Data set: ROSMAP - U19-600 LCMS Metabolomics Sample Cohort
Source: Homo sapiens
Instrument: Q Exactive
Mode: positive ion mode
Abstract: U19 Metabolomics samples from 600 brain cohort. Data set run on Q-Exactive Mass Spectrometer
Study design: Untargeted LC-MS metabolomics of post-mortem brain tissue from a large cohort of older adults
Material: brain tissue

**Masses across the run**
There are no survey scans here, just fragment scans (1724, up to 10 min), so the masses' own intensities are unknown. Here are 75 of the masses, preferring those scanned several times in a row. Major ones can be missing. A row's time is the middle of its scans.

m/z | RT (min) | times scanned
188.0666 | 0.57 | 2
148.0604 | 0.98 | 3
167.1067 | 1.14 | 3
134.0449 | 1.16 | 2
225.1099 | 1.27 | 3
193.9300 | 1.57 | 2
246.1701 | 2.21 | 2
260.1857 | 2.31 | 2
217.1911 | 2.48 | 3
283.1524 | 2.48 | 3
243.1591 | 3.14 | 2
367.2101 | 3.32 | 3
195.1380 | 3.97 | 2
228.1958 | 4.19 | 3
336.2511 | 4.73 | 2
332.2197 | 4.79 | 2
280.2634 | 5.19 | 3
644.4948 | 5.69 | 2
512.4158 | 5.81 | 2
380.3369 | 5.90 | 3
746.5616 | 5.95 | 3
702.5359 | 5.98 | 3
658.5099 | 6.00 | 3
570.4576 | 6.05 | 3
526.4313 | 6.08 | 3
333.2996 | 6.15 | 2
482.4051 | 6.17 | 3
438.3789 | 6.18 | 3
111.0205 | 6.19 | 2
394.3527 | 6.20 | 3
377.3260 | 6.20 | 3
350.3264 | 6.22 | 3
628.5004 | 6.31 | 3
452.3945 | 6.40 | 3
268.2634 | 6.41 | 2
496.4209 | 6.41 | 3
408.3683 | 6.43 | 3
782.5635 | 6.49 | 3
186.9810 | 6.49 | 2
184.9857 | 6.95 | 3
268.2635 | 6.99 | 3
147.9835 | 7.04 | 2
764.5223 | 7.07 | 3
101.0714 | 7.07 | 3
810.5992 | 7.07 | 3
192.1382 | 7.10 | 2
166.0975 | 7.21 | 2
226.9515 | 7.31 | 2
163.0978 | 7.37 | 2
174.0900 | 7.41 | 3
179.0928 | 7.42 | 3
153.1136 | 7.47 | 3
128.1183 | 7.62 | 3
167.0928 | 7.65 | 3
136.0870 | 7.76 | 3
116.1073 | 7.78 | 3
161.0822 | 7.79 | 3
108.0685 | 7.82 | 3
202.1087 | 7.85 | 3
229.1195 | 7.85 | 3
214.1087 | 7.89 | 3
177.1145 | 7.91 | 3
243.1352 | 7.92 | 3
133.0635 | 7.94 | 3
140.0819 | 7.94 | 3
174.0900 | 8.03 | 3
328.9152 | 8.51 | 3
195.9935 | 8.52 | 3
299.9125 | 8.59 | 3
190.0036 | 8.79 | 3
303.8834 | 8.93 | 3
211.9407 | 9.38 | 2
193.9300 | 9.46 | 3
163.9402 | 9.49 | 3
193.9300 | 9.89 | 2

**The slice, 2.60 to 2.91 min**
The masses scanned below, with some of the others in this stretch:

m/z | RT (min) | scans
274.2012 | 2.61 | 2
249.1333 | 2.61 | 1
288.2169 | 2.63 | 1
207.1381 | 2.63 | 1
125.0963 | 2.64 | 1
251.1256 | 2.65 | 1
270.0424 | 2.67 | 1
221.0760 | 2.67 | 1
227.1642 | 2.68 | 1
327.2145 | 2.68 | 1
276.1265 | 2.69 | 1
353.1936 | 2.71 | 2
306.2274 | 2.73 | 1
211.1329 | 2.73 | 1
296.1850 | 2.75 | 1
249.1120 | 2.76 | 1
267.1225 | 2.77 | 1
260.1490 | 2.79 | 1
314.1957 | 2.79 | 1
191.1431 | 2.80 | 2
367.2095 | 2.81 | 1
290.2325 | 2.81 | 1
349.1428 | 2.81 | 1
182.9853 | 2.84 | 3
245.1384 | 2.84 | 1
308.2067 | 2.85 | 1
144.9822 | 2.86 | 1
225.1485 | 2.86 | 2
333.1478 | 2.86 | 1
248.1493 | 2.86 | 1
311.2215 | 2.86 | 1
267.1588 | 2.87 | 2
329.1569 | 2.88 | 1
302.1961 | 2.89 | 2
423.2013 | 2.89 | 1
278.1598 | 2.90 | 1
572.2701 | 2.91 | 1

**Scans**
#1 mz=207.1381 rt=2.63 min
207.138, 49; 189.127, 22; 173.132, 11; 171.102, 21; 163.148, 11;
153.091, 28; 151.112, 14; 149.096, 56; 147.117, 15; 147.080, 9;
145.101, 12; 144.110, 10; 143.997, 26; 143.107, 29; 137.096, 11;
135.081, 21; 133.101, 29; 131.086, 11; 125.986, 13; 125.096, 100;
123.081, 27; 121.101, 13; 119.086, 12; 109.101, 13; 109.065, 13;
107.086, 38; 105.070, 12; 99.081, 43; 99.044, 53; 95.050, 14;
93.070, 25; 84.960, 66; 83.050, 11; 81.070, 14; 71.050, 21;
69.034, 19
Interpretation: Composition C13H19O2+; not identified further. Confidence 0.99.
Chance of each structure for C13H18O2 [M+H]+:
- CC1=CCC2(O1)C(C)=CC(=O)CC2(C)C, p=0.06
- 3,5,5-trimethyl-4-[(E)-3-oxobut-1-enyl]cyclohex-3-en-1-one, CC(=O)C=CC1=C(C)CC(=O)CC1(C)C, p=0.05
- none of these, p=0.89
Peak formulas, by exact mass:
- 207.138 C13H19O2+ (precursor)
- 189.127 C13H17O+ (loss of H2O)
- 163.148 C12H19+ (loss of CO2)
- 153.091 C9H13O2+ (loss of C4H6)
- 151.112 C10H15O+ (loss of C3H4O)
- 149.096 C10H13O+ (loss of C3H6O)
- 147.117 C11H15+ (loss of C2H4O2)
- 147.080 C10H11O+ (loss of C3H8O)
- 145.101 C11H13+ (loss of C2H6O2)
- 143.107 C8H15O2+ (loss of C5H4)
- 137.096 C9H13O+ (loss of C4H6O)
- 135.081 C9H11O+ (loss of C4H8O)
- 133.101 C10H13+ (loss of C3H6O2)
- 131.086 C10H11+ (loss of C3H8O2)
- 125.096 C8H13O+ (loss of C5H6O)
- 123.081 C8H11O+ (loss of C5H8O)
- 121.101 C9H13+ (loss of C4H6O2)
- 119.086 C9H11+ (loss of C4H8O2)
- 109.101 C8H13+ (loss of C5H6O2)
- 109.065 C7H9O+ (loss of C6H10O)
- 107.086 C8H11+
- 105.070 C8H9+
- 99.081 C6H11O+
- 99.044 C5H7O2+
- 95.050 C6H7O+
- 93.070 C7H9+
- 83.050 C5H7O+
- 81.070 C6H9+
- 71.050 C4H7O+
- 69.034 C4H5O+

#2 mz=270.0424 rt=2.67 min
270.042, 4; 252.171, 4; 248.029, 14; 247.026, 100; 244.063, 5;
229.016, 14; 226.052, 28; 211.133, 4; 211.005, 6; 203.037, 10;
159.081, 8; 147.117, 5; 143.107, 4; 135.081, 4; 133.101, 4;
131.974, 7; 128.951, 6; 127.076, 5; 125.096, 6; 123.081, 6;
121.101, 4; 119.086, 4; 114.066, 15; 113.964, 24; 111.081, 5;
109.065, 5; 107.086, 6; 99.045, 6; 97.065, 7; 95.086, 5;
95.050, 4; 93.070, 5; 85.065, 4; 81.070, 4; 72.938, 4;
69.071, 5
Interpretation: Reads as iron adduct ion (FeC10H16NO4+). Confidence 0.75.

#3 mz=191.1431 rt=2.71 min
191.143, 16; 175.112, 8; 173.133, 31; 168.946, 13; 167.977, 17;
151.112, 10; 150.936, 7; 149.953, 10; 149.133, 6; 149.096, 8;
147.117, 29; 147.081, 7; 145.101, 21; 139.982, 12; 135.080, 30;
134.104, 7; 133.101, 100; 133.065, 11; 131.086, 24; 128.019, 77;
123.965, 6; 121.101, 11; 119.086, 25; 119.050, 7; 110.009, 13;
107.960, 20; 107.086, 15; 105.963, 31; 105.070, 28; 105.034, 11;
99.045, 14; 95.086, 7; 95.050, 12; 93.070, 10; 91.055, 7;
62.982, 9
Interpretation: Composition C13H19O+; not identified further. Confidence 1.00.
Peak formulas, by exact mass:
- 191.143 C13H19O+ (precursor)
- 175.112 C12H15O+ (loss of CH4)
- 173.133 C13H17+ (loss of H2O)
- 151.112 C10H15O+ (loss of C3H4)
- 149.133 C11H17+ (loss of C2H2O)
- 149.096 C10H13O+ (loss of C3H6)
- 147.117 C11H15+ (loss of C2H4O)
- 147.081 C10H11O+ (loss of C3H8)
- 145.101 C11H13+ (loss of C2H6O)
- 135.080 C9H11O+ (loss of C4H8)
- 133.101 C10H13+ (loss of C3H6O)
- 133.065 C9H9O+ (loss of C4H10)
- 131.086 C10H11+ (loss of C3H8O)
- 121.101 C9H13+ (loss of C4H6O)
- 119.086 C9H11+ (loss of C4H8O)
- 119.050 C8H7O+ (loss of C5H12)
- 107.086 C8H11+ (loss of C5H8O)
- 105.070 C8H9+ (loss of C5H10O)
- 105.034 C7H5O+ (loss of C6H14)
- 95.086 C7H11+ (loss of C6H8O)
- 95.050 C6H7O+ (loss of C7H12)
- 93.070 C7H9+ (loss of C6H10O)
- 91.055 C7H7+

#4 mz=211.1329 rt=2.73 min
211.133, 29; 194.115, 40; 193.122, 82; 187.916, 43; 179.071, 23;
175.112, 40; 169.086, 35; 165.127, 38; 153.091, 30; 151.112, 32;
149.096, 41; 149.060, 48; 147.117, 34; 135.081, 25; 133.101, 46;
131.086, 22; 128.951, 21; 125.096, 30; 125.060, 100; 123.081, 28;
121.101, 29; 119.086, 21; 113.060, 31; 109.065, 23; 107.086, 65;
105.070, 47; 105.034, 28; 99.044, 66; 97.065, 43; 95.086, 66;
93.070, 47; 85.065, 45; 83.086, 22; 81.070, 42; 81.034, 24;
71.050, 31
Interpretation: Composition C12H19O3+; not identified further. Confidence 1.00.
Chance of each structure for C12H18O3 [M+H]+:
- Pestatheranone A, CCCC(=O)CCCC1=C(C)C(=O)OC1, p=0.15
- none of these, p=0.85
Peak formulas, by exact mass:
- 211.133 C12H19O3+ (precursor)
- 193.122 C12H17O2+ (loss of H2O)
- 175.112 C12H15O+ (loss of 2 H2O)
- 169.086 C9H13O3+ (loss of C3H6)
- 165.127 C11H17O+ (loss of CH2O2)
- 153.091 C9H13O2+ (loss of C3H6O)
- 151.112 C10H15O+ (loss of C2H4O2)
- 149.096 C10H13O+ (loss of C2H6O2)
- 149.060 C9H9O2+
- 147.117 C11H15+ (loss of CH2O2 + H2O)
- 135.081 C9H11O+ (loss of C3H8O2)
- 133.101 C10H13+ (loss of C2H6O3)
- 131.086 C10H11+
- 125.096 C8H13O+ (loss of C4H6O2)
- 125.060 C7H9O2+ (loss of C5H10O)
- 123.081 C8H11O+ (loss of C4H8O2)
- 121.101 C9H13+ (loss of C3H6O3)
- 119.086 C9H11+ (loss of C3H8O3)
- 113.060 C6H9O2+ (loss of C6H10O)
- 109.065 C7H9O+
- 107.086 C8H11+
- 105.070 C8H9+
- 105.034 C7H5O+
- 99.044 C5H7O2+
- 97.065 C6H9O+
- 95.086 C7H11+
- 93.070 C7H9+
- 85.065 C5H9O+
- 83.086 C6H11+
- 81.070 C6H9+
- 81.034 C5H5O+
- 71.050 C4H7O+

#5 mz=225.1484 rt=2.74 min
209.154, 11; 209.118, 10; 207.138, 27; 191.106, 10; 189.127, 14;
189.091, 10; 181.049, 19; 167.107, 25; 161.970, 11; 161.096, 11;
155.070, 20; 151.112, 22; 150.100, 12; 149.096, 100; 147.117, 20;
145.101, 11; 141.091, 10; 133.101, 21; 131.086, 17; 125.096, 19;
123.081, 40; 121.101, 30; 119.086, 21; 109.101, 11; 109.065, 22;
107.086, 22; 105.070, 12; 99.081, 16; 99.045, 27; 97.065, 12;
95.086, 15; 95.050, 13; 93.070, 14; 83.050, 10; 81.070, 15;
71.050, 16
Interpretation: Composition C13H21O3+; not identified further. Confidence 1.00.
Peak formulas, by exact mass:
- 209.118 C12H17O3+ (loss of CH4)
- 207.138 C13H19O2+ (loss of H2O)
- 191.106 C12H15O2+
- 189.127 C13H17O+ (loss of 2 H2O)
- 167.107 C10H15O2+ (loss of C3H6O)
- 161.096 C11H13O+
- 155.070 C8H11O3+ (loss of C5H10)
- 151.112 C10H15O+ (loss of C3H6O2)
- 149.096 C10H13O+ (loss of C3H8O2)
- 147.117 C11H15+ (loss of C2H6O3)
- 145.101 C11H13+
- 141.091 C8H13O2+ (loss of C5H8O)
- 133.101 C10H13+ (loss of C3H8O3)
- 131.086 C10H11+
- 125.096 C8H13O+
- 123.081 C8H11O+
- 121.101 C9H13+
- 119.086 C9H11+
- 109.101 C8H13+
- 109.065 C7H9O+
- 107.086 C8H11+
- 105.070 C8H9+
- 99.081 C6H11O+
- 99.045 C5H7O2+
- 97.065 C6H9O+
- 95.086 C7H11+
- 95.050 C6H7O+
- 93.070 C7H9+
- 83.050 C5H7O+
- 81.070 C6H9+
- 71.050 C4H7O+

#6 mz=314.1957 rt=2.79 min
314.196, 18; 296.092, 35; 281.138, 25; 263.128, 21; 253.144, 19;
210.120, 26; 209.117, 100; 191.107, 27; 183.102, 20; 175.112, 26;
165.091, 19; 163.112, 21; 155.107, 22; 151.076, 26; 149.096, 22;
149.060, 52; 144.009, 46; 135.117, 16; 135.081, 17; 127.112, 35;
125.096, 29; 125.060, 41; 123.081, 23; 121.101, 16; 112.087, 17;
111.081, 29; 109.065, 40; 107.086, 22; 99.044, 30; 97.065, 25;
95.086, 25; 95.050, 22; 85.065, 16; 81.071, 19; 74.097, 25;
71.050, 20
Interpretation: Composition C16H28NO5+; not identified further. A better scan would help confirm this. Confidence 0.90.
Peak formulas, by exact mass:
- 314.196 C16H28NO5+ (precursor)
- 253.144 C14H21O4+ (loss of C2H7NO)
- 209.117 C12H17O3+
- 183.102 C10H15O3+
- 165.091 C10H13O2+
- 163.112 C11H15O+
- 155.107 C9H15O2+
- 151.076 C9H11O2+
- 149.096 C10H13O+
- 149.060 C9H9O2+
- 135.117 C10H15+
- 135.081 C9H11O+
- 127.112 C8H15O+
- 125.096 C8H13O+
- 125.060 C7H9O2+
- 123.081 C8H11O+
- 121.101 C9H13+
- 111.081 C7H11O+
- 109.065 C7H9O+
- 107.086 C8H11+
- 99.044 C5H7O2+
- 97.065 C6H9O+
- 95.086 C7H11+
- 95.050 C6H7O+
- 85.065 C5H9O+
- 81.071 C6H9+
- 71.050 C4H7O+

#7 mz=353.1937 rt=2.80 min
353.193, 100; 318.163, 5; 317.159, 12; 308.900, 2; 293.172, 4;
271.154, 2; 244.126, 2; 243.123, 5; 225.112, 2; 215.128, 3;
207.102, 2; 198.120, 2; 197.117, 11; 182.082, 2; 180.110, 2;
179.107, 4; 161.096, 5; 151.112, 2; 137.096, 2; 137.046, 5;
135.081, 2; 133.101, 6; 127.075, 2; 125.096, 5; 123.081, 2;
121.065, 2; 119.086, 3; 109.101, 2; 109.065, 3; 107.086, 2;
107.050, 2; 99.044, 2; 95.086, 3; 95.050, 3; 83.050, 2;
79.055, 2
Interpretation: Ion formula probably C17H30NaO6+. A better scan would help confirm this. Confidence 0.75.
Peak formulas, by exact mass:
- 353.193 C17H30NaO6+ (precursor)
- 271.154 C14H23O5+ (loss of C3H7NaO)
- 243.123 C12H19O5+
- 225.112 C12H17O4+
- 215.128 C11H19O4+
- 197.117 C11H17O3+
- 179.107 C11H15O2+
- 161.096 C11H13O+
- 151.112 C10H15O+
- 137.096 C9H13O+
- 135.081 C9H11O+
- 133.101 C10H13+
- 127.075 C7H11O2+
- 125.096 C8H13O+
- 123.081 C8H11O+
- 121.065 C8H9O+
- 119.086 C9H11+
- 109.101 C8H13+
- 109.065 C7H9O+
- 107.086 C8H11+
- 107.050 C7H7O+
- 99.044 C5H7O2+
- 95.086 C7H11+
- 95.050 C6H7O+
- 83.050 C5H7O+
- 79.055 C6H7+

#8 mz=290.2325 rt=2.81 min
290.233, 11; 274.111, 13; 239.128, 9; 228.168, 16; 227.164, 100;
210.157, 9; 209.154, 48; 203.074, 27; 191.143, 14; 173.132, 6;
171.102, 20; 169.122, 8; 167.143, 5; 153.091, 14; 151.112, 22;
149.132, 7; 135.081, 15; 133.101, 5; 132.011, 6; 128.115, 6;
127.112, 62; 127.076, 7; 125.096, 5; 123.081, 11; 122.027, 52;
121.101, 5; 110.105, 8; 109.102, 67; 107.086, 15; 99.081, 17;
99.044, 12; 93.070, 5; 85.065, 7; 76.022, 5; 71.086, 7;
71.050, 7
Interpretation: C15H32NO4+; most likely C15H28O4 as [M+NH4]+. No structure assigned. Confidence 0.83.
Peak formulas, by exact mass:
- 290.233 C15H32NO4+ (precursor)
- 227.164 C13H23O3+
- 209.154 C13H21O2+
- 191.143 C13H19O+
- 173.132 C13H17+
- 153.091 C9H13O2+
- 151.112 C10H15O+
- 149.132 C11H17+
- 135.081 C9H11O+
- 133.101 C10H13+
- 127.112 C8H15O+
- 127.076 C7H11O2+
- 125.096 C8H13O+
- 123.081 C8H11O+
- 121.101 C9H13+
- 109.102 C8H13+
- 107.086 C8H11+
- 99.081 C6H11O+
- 99.044 C5H7O2+
- 93.070 C7H9+
- 85.065 C5H9O+
- 71.086 C5H11+
- 71.050 C4H7O+

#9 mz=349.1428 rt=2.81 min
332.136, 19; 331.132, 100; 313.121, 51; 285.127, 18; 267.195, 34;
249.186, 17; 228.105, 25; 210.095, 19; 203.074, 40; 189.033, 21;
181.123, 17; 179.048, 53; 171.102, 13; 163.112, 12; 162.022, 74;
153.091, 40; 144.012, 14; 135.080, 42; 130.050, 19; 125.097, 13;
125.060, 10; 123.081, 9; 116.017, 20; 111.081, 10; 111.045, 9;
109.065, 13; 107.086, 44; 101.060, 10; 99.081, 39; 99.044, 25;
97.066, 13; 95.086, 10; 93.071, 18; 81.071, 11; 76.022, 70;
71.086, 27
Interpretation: C14H25N2O6S+; most likely C14H24N2O6S as [M+H]+. No structure assigned. Confidence 0.87. Class: Carboxylic acids and derivatives.
Chance of each structure for C14H24N2O6S [M+H]+:
- CCCCCC(=O)C(CC(=O)O)SCC(N)C(=O)NCC(=O)O (in silico), p=0.10
- none of these, p=0.90
Peak formulas, by exact mass:
- 285.127 C13H21N2O3S+ (loss of CH2O2 + H2O)
- 228.105 C11H18NO2S+
- 210.095 C11H16NOS+
- 203.074 C9H15O3S+
- 189.033 C6H9N2O3S+
- 181.123 C11H17O2+
- 179.048 C5H11N2O3S+
- 171.102 C9H15O3+
- 163.112 C11H15O+
- 162.022 C5H8NO3S+
- 153.091 C9H13O2+
- 144.012 C5H6NO2S+
- 135.080 C9H11O+
- 130.050 C5H8NO3+
- 125.097 C8H13O+
- 125.060 C7H9O2+
- 123.081 C8H11O+
- 116.017 C4H6NOS+
- 111.081 C7H11O+
- 111.045 C6H7O2+
- 109.065 C7H9O+
- 107.086 C8H11+
- 101.060 C5H9O2+
- 99.081 C6H11O+
- 99.044 C5H7O2+
- 97.066 C6H9O+
- 95.086 C7H11+
- 93.071 C7H9+
- 81.071 C6H9+
- 76.022 C2H6NS+
- 71.086 C5H11+

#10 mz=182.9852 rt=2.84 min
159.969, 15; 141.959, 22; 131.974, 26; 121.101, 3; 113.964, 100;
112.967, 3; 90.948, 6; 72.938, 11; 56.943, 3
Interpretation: Reads as inorganic or metal-containing ion. Confidence 0.80.

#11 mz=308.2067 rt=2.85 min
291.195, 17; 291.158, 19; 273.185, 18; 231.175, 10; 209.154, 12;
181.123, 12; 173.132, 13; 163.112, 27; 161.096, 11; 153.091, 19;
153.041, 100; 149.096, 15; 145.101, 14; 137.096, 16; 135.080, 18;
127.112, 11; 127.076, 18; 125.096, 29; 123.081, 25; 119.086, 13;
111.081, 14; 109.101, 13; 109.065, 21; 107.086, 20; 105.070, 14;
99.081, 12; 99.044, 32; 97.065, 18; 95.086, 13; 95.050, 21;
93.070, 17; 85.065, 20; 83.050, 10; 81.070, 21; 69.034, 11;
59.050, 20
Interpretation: Ion formula probably C14H30NO6+. A better scan would help confirm this. Confidence 0.76.
Peak formulas, by exact mass:
- 209.154 C13H21O2+
- 181.123 C11H17O2+
- 173.132 C13H17+
- 163.112 C11H15O+
- 161.096 C11H13O+
- 153.091 C9H13O2+
- 153.041 C4H9O6+
- 149.096 C10H13O+
- 145.101 C11H13+
- 137.096 C9H13O+
- 135.080 C9H11O+
- 127.112 C8H15O+
- 127.076 C7H11O2+
- 125.096 C8H13O+
- 123.081 C8H11O+
- 119.086 C9H11+
- 111.081 C7H11O+
- 109.101 C8H13+
- 109.065 C7H9O+
- 107.086 C8H11+
- 105.070 C8H9+
- 99.081 C6H11O+
- 99.044 C5H7O2+
- 97.065 C6H9O+
- 95.086 C7H11+
- 95.050 C6H7O+
- 93.070 C7H9+
- 85.065 C5H9O+
- 83.050 C5H7O+
- 81.070 C6H9+
- 69.034 C4H5O+
- 59.050 C3H7O+

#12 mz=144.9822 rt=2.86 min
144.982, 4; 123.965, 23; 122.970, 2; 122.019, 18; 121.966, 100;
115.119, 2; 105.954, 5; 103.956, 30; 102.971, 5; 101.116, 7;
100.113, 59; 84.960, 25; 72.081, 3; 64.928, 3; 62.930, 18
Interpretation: Reads as inorganic or metal-containing ion. Confidence 0.80.

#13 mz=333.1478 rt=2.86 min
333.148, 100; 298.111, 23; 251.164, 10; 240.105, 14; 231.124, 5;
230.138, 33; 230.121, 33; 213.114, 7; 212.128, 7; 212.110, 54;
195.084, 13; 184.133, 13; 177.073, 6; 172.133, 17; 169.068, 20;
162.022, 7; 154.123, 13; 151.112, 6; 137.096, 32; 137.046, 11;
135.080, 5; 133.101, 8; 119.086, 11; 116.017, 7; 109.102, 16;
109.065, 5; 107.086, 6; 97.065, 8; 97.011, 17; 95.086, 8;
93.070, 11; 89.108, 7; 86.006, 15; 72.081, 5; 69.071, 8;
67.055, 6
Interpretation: C14H25N2O5S+; most likely C14H24N2O5S as [M+H]+. No structure assigned. Confidence 0.89.
Chance of each structure for C14H24N2O5S [M+H]+:
- O=C(O)CCCCCCCC1NC(C(=O)NCC(=O)O)CS1 (in silico), p=0.17
- none of these, p=0.83
Peak formulas, by exact mass:
- 333.148 C14H25N2O5S+ (precursor)
- 298.111 C14H20NO4S+ (loss of H2O + NH3)
- 240.105 C12H18NO2S+ (loss of C2H7NO3)
- 230.138 C11H20NO4+
- 230.121 C11H20NO2S+
- 212.128 C11H18NO3+
- 212.110 C11H18NOS+
- 195.084 C11H15OS+
- 184.133 C10H18NO2+
- 177.073 C11H13S+
- 172.133 C9H18NO2+
- 169.068 C9H13OS+
- 162.022 C5H8NO3S+
- 154.123 C9H16NO+
- 151.112 C10H15O+
- 137.096 C9H13O+
- 137.046 C4H9O5+
- 135.080 C9H11O+
- 133.101 C10H13+
- 119.086 C9H11+
- 116.017 C4H6NOS+
- 109.102 C8H13+
- 109.065 C7H9O+
- 107.086 C8H11+
- 97.065 C6H9O+
- 97.011 C5H5S+
- 95.086 C7H11+
- 93.070 C7H9+
- 89.108 C4H13N2+
- 86.006 C3H4NS+
- 72.081 C4H10N+
- 69.071 C5H9+
- 67.055 C5H7+

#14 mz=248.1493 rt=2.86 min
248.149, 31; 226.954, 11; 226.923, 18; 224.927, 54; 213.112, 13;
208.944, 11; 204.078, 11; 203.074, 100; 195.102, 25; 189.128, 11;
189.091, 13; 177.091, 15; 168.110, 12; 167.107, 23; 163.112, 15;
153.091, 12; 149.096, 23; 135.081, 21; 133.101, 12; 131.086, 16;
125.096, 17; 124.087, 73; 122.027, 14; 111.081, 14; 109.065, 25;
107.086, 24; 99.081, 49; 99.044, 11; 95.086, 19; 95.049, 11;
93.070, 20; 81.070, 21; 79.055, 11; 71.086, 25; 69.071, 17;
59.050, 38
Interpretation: C11H22NO5+; most likely C11H18O5 as [M+NH4]+. No structure assigned. A better scan would help confirm this. Confidence 0.88.
Chance of each structure for C11H18O5 [M+NH4]+:
- 3-oxoundecanedioic acid, O=C(O)CCCCCCCC(=O)CC(=O)O (in silico), p=0.06
- 5-oxoundecanedioic acid, O=C(O)CCCCCC(=O)CCCC(=O)O, p=0.04
- none of these, p=0.90
Peak formulas, by exact mass:
- 248.149 C11H22NO5+ (precursor)
- 213.112 C11H17O4+ (loss of H2O + NH3)
- 195.102 C11H15O3+ (loss of 2 H2O + NH3)
- 177.091 C11H13O2+
- 167.107 C10H15O2+
- 153.091 C9H13O2+
- 149.096 C10H13O+
- 135.081 C9H11O+
- 133.101 C10H13+
- 131.086 C10H11+
- 125.096 C8H13O+
- 111.081 C7H11O+
- 109.065 C7H9O+
- 107.086 C8H11+
- 99.081 C6H11O+
- 99.044 C5H7O2+
- 95.086 C7H11+
- 95.049 C6H7O+
- 93.070 C7H9+
- 81.070 C6H9+
- 79.055 C6H7+
- 71.086 C5H11+
- 69.071 C5H9+
- 59.050 C3H7O+

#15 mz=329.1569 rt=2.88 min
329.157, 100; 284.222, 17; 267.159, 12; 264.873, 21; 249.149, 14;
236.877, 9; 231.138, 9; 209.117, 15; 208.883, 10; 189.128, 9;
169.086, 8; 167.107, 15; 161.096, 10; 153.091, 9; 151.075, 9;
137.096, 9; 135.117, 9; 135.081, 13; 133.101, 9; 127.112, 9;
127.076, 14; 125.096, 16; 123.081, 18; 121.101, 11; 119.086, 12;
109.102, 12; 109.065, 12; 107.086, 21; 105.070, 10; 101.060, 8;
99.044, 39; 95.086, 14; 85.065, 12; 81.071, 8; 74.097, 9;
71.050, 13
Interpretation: Ion formula probably C14H26NaO7+. The call may need more than this one scan. Confidence 0.56.
Peak formulas, by exact mass:
- 329.157 C14H26NaO7+ (precursor)
- 209.117 C12H17O3+
- 189.128 C13H17O+
- 169.086 C9H13O3+
- 167.107 C10H15O2+
- 161.096 C11H13O+
- 153.091 C9H13O2+
- 151.075 C9H11O2+
- 137.096 C9H13O+
- 135.117 C10H15+
- 135.081 C9H11O+
- 133.101 C10H13+
- 127.112 C8H15O+
- 127.076 C7H11O2+
- 125.096 C8H13O+
- 123.081 C8H11O+
- 121.101 C9H13+
- 119.086 C9H11+
- 109.102 C8H13+
- 109.065 C7H9O+
- 107.086 C8H11+
- 105.070 C8H9+
- 101.060 C5H9O2+
- 99.044 C5H7O2+
- 95.086 C7H11+
- 85.065 C5H9O+
- 81.071 C6H9+
- 71.050 C4H7O+

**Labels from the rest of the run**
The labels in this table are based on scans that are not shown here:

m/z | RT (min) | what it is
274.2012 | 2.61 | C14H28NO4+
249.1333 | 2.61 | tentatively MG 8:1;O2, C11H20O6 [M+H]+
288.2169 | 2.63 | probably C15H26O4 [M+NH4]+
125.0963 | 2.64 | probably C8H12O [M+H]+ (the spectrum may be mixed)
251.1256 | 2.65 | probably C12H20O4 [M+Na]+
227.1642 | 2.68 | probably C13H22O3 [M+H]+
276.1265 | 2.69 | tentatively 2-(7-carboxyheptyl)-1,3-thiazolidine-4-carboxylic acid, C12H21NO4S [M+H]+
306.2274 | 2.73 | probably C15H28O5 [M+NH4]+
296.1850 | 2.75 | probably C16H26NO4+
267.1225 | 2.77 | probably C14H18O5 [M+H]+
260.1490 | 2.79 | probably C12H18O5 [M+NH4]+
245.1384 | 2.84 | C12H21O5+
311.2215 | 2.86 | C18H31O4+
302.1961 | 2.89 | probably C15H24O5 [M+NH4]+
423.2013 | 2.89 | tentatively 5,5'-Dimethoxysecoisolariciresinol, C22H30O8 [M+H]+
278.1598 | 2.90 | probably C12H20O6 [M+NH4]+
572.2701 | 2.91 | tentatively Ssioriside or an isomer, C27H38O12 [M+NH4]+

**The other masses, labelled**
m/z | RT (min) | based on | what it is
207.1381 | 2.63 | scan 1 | C13H19O2+
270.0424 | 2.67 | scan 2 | probably an iron adduct ion
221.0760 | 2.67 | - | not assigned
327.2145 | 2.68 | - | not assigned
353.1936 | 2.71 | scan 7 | tentatively C17H30NaO6+
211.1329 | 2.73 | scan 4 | C12H19O3+
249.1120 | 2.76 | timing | probably [M+H-H2O]+ of the molecule that gives 267.1225 (C14H18O5)
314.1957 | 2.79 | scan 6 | probably C16H28NO5+
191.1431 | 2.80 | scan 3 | C13H19O+
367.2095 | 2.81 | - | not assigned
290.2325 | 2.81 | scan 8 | probably C15H28O4 [M+NH4]+
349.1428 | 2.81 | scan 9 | probably C14H24N2O6S [M+H]+
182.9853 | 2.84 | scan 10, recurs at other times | probably an inorganic or metal-containing ion (perhaps background, or a peak's tail)
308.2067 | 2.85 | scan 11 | tentatively C14H30NO6+
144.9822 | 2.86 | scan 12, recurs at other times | probably an inorganic or metal-containing ion (perhaps background, or a peak's tail)
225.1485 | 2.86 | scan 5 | C13H21O3+
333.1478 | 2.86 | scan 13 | probably C14H24N2O5S [M+H]+
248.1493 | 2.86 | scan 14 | probably C11H18O5 [M+NH4]+
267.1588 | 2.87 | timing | probably [M+H-H2O]+ of the molecule that gives 302.1961 (C15H24O5)
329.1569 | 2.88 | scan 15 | tentatively C14H26NaO7+

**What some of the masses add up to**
- At 2.77 min, 2 masses probably come from one molecule, C14H18O5: 267.1225 [M+H]+ and 249.1120 [M+H-H2O]+.
- At 2.89 min, 2 masses probably come from one molecule, C15H24O5: 302.1961 [M+NH4]+ and 267.1588 [M+H-H2O]+.